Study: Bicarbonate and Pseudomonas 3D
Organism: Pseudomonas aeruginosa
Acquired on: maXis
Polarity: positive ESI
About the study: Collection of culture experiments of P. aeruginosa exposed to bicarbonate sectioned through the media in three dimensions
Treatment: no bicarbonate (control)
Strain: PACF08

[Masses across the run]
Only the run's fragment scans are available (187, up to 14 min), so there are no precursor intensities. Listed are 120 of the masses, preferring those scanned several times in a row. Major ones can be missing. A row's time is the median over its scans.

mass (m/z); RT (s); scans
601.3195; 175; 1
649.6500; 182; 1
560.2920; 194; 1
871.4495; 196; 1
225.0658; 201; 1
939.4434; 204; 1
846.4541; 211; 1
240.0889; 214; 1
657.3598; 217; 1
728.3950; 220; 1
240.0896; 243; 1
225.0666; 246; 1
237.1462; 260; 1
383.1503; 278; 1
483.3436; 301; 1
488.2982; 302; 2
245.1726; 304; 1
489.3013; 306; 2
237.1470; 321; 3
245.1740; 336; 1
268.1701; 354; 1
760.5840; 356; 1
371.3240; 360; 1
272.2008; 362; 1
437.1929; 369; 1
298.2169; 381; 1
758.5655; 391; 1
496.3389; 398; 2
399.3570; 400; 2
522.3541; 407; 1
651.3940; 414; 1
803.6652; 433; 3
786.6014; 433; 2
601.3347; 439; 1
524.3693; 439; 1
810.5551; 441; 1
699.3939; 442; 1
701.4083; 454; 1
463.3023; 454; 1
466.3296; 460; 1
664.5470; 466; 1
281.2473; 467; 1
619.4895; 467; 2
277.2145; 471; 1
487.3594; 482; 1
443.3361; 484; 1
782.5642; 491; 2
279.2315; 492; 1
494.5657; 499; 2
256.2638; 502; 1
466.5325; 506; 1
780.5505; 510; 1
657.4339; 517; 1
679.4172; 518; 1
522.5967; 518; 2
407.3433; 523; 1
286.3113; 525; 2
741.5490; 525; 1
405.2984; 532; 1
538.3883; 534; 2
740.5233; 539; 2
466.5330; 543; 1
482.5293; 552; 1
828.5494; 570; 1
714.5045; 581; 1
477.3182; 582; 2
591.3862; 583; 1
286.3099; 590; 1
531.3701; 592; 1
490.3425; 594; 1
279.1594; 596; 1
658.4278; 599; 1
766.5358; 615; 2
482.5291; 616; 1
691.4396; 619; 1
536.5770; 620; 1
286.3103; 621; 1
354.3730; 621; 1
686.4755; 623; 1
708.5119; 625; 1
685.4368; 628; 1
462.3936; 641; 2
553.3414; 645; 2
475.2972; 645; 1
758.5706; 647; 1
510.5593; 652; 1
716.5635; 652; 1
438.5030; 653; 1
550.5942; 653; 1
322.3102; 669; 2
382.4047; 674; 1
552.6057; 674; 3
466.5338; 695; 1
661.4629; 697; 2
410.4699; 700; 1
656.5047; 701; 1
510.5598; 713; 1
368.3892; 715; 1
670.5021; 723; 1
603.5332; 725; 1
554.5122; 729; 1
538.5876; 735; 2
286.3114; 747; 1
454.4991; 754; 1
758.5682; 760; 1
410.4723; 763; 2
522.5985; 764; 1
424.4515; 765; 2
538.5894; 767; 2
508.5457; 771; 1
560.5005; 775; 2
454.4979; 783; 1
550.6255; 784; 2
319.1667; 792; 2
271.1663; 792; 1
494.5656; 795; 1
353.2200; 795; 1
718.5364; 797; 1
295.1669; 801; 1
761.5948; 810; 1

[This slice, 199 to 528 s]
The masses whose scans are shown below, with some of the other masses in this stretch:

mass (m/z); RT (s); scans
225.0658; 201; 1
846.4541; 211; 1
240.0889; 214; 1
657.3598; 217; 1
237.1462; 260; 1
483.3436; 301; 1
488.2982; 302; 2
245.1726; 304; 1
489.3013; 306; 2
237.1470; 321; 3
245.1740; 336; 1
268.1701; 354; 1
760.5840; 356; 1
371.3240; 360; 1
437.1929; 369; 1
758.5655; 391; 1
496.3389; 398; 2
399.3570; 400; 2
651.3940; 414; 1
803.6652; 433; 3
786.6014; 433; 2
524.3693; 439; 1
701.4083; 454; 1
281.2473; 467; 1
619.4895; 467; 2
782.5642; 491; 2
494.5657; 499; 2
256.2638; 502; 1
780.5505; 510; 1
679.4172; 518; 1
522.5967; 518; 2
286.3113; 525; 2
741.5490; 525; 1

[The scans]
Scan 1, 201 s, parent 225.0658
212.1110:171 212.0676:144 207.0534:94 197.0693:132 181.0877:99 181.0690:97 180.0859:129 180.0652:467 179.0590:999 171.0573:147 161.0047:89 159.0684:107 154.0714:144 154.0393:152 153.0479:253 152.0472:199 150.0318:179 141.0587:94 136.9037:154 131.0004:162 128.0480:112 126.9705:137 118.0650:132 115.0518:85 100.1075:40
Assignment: [M+H]+ of C13H8N2O2; best candidate, uncertain: phenazine-1-carboxylic acid, O=C(O)c1cccc2nc3ccccc3nc12. Some main peaks are unassigned, so the spectrum may be mixed.

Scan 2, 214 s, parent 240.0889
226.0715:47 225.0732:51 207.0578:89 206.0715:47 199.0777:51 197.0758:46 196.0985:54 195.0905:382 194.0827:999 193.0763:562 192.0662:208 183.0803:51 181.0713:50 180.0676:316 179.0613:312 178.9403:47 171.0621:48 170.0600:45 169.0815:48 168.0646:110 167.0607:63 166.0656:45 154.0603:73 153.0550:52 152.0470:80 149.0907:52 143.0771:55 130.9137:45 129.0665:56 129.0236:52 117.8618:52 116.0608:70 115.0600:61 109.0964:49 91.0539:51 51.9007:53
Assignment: Precursor loses CH2O2 to 194.0827, C2H4O2 to 180.0676. Fragments with one fitting formula: 153.0550 C8H9O3+, 91.0539 C7H7+.

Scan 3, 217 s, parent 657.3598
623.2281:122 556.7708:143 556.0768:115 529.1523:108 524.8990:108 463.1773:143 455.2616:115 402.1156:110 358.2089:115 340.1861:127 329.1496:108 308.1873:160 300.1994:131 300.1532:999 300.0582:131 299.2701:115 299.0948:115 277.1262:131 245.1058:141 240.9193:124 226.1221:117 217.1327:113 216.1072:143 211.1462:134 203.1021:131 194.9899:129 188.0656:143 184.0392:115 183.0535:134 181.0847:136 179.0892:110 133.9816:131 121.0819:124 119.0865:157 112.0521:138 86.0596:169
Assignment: Fragments with one fitting formula: 119.0865 C9H11+, 86.0596 C4H8NO+.

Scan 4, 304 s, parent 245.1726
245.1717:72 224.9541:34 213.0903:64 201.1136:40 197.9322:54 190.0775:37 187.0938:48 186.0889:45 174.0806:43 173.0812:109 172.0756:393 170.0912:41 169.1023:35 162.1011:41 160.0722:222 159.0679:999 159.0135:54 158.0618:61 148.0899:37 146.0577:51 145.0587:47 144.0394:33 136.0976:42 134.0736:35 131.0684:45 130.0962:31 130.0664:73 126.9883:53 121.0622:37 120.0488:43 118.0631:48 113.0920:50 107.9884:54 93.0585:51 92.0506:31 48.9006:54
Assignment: Tentative composition C16H22NO+. What was isolated is the M+1 isotope of that ion.

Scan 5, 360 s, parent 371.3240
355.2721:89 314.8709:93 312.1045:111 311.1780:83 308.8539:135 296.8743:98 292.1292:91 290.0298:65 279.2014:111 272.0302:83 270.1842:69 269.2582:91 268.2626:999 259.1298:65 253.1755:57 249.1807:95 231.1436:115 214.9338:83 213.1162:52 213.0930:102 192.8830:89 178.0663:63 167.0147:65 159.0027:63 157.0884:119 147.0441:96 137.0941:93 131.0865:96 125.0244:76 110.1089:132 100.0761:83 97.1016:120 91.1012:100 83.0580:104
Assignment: Tentative composition C21H43N2O3+. This scan alone may not settle the call.
Peak assignments: m/z 97.1016 C7H13+; m/z 100.0761 C5H10NO+; m/z 131.0865 C10H11+; m/z 268.2626 C17H34NO+ loss of C4H9NO2; m/z 269.2582 C16H33N2O+ loss of C5H10O2

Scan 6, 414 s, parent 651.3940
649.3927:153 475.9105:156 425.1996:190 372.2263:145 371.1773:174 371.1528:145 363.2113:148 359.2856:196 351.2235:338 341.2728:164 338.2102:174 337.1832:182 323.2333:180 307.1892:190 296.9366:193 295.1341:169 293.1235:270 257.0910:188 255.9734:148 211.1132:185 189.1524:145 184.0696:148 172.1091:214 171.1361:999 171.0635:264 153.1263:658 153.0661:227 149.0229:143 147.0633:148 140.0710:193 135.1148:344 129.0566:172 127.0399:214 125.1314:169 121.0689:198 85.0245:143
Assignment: The ion is C32H59O13+. This scan alone may not settle the call. Some main peaks are unassigned, so the spectrum may be mixed.

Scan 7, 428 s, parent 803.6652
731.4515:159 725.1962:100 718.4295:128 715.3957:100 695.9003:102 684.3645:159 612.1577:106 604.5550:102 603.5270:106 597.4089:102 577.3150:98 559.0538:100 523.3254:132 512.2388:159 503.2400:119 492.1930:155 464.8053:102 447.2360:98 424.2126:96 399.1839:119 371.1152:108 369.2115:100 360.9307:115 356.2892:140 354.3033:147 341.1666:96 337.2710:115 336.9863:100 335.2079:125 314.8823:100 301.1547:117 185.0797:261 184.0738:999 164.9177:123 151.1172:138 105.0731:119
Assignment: Tentative composition C45H92N2O7P+.

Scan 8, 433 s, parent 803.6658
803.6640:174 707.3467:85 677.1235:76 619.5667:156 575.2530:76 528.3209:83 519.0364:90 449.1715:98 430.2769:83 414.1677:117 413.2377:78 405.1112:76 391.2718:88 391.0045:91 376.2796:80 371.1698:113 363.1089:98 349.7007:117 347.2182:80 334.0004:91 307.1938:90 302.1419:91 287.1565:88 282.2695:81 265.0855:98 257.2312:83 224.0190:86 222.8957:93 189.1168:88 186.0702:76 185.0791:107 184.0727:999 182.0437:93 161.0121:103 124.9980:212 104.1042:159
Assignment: A weak lead: SM 40:0;O4, C45H93N2O8P, [M+H-H2O]+.
Peak assignments: m/z 124.9980 C4HN2O3+; m/z 182.0437 C8H8NO4+; m/z 184.0727 C5H15NO4P+; m/z 185.0791 C9H13O4+; m/z 619.5667 C40H75O4+; m/z 803.6640 C45H92N2O7P+ precursor

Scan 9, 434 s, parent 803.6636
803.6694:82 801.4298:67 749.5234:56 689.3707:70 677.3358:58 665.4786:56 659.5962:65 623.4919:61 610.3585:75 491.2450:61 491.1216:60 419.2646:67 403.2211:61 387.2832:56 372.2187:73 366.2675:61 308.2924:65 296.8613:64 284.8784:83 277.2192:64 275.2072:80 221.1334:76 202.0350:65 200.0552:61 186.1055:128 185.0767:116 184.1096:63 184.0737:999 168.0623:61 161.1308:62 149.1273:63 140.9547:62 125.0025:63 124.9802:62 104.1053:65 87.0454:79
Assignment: A weak lead: SM 40:1;O3, C45H91N2O7P, [M+H]+.
Peak assignments: m/z 149.1273 C6H17N2O2+; m/z 184.0737 C5H15NO4P+; m/z 184.1096 C6H19NO3P+; m/z 221.1334 C17H17+; m/z 308.2924 C20H38NO+; m/z 419.2646 C20H40N2O5P+; m/z 803.6694 C45H92N2O7P+ precursor

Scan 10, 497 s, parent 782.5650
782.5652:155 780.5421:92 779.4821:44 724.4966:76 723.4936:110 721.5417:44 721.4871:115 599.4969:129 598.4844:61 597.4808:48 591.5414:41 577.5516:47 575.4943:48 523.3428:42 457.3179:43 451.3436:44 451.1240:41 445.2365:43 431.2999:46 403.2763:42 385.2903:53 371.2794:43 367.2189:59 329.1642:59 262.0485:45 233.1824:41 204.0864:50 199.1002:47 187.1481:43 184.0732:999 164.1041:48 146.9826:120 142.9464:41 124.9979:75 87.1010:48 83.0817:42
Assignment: Tentative composition C42H82NNaO8P+.
Peak assignments: m/z 146.9826 C2H5NaO4P+; m/z 164.1041 C8H15NNaO+; m/z 187.1481 C14H19+; m/z 204.0864 C8H14NO5+; m/z 371.2794 C21H39O5+; m/z 445.2365 C22H38O7P+; m/z 451.3436 C27H47O5+; m/z 723.4936 C39H73NaO8P+ loss of C3H9N; m/z 782.5652 C42H82NNaO8P+ precursor

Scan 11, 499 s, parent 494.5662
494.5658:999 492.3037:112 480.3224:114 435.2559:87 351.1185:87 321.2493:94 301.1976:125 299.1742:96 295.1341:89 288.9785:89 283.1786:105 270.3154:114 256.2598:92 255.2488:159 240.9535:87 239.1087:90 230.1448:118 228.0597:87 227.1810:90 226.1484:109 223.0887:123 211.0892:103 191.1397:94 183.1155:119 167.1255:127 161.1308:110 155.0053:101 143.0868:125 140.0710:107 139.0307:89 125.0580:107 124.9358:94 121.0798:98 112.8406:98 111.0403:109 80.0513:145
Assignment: Tentative composition C34H72N+. This scan alone may not settle the call. Some main peaks are unassigned, so the spectrum may be mixed.

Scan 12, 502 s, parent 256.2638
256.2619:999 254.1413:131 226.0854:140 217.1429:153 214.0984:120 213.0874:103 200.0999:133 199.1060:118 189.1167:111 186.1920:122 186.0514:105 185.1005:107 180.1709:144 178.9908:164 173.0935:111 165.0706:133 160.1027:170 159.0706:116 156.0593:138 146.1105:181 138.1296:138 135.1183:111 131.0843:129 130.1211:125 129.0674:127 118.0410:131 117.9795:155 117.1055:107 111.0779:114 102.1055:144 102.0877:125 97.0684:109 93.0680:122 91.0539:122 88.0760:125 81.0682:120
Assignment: Tentative composition C16H34NO+. This spectrum alone may not be enough to confirm it. Some main peaks are unassigned, so the spectrum may be mixed.

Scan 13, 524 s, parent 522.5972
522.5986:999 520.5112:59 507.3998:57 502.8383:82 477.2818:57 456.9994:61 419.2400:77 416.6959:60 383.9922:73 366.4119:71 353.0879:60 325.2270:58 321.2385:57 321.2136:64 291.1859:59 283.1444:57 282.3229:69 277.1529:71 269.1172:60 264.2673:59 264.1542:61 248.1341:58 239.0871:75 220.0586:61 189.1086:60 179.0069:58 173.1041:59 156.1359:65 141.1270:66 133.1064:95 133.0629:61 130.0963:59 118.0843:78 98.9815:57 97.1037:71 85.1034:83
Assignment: Tentative composition C36H76N+.

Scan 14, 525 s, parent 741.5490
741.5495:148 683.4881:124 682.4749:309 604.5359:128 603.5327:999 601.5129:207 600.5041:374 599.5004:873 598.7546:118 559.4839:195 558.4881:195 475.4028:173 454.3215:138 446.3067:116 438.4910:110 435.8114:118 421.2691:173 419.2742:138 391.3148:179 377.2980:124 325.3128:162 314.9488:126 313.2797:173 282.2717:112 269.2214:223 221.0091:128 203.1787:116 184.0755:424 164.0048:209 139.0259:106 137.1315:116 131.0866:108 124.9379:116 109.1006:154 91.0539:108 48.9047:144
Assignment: Precursor loses C3H9N to 682.4749. Fragments with one fitting formula: 109.1006 C8H13+, 91.0539 C7H7+.

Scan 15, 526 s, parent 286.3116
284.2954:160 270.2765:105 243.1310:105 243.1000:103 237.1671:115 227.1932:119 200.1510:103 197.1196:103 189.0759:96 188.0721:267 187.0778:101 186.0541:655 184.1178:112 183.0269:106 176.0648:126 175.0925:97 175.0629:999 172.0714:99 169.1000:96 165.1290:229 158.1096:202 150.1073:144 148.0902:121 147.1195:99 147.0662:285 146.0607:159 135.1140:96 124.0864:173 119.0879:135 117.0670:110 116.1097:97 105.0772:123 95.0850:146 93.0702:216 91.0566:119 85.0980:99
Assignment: Unknown.

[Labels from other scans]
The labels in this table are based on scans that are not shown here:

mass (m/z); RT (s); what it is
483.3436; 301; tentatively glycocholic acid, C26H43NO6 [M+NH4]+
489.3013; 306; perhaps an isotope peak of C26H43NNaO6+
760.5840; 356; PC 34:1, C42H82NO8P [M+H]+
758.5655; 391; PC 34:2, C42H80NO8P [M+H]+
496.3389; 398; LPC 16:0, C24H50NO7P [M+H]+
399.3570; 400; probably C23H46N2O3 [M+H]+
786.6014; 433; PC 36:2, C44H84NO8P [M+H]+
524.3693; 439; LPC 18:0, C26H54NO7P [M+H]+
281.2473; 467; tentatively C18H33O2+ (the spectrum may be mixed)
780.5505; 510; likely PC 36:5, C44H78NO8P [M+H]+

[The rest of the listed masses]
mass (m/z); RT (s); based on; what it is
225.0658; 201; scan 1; tentatively phenazine-1-carboxylic acid, C13H8N2O2 [M+H]+ (the spectrum may be mixed)
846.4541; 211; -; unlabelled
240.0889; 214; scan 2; unlabelled
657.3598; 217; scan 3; unlabelled
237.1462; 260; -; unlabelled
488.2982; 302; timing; probably [M+Na]+ of the molecule that gives 483.3436 (tentatively glycocholic acid)
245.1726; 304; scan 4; perhaps an isotope peak of C16H22NO+
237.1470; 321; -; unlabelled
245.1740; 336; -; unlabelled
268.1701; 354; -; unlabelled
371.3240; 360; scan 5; tentatively C21H43N2O3+
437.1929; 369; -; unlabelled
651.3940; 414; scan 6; probably C32H59O13+ (the spectrum may be mixed)
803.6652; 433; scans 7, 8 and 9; tentatively SM 40:0;O4, C45H93N2O8P [M+H-H2O]+
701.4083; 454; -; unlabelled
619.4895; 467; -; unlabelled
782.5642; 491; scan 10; tentatively C42H82NNaO8P+
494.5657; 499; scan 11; tentatively C34H72N+ (the spectrum may be mixed)
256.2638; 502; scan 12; tentatively C16H34NO+ (the spectrum may be mixed)
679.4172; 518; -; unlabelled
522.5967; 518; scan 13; tentatively C36H76N+
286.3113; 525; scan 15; unlabelled
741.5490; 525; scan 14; unlabelled

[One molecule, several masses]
- At 301 s, 2 masses probably come from one molecule, tentatively glycocholic acid (C26H43NO6): 483.3436 [M+NH4]+ and 488.2982 [M+Na]+.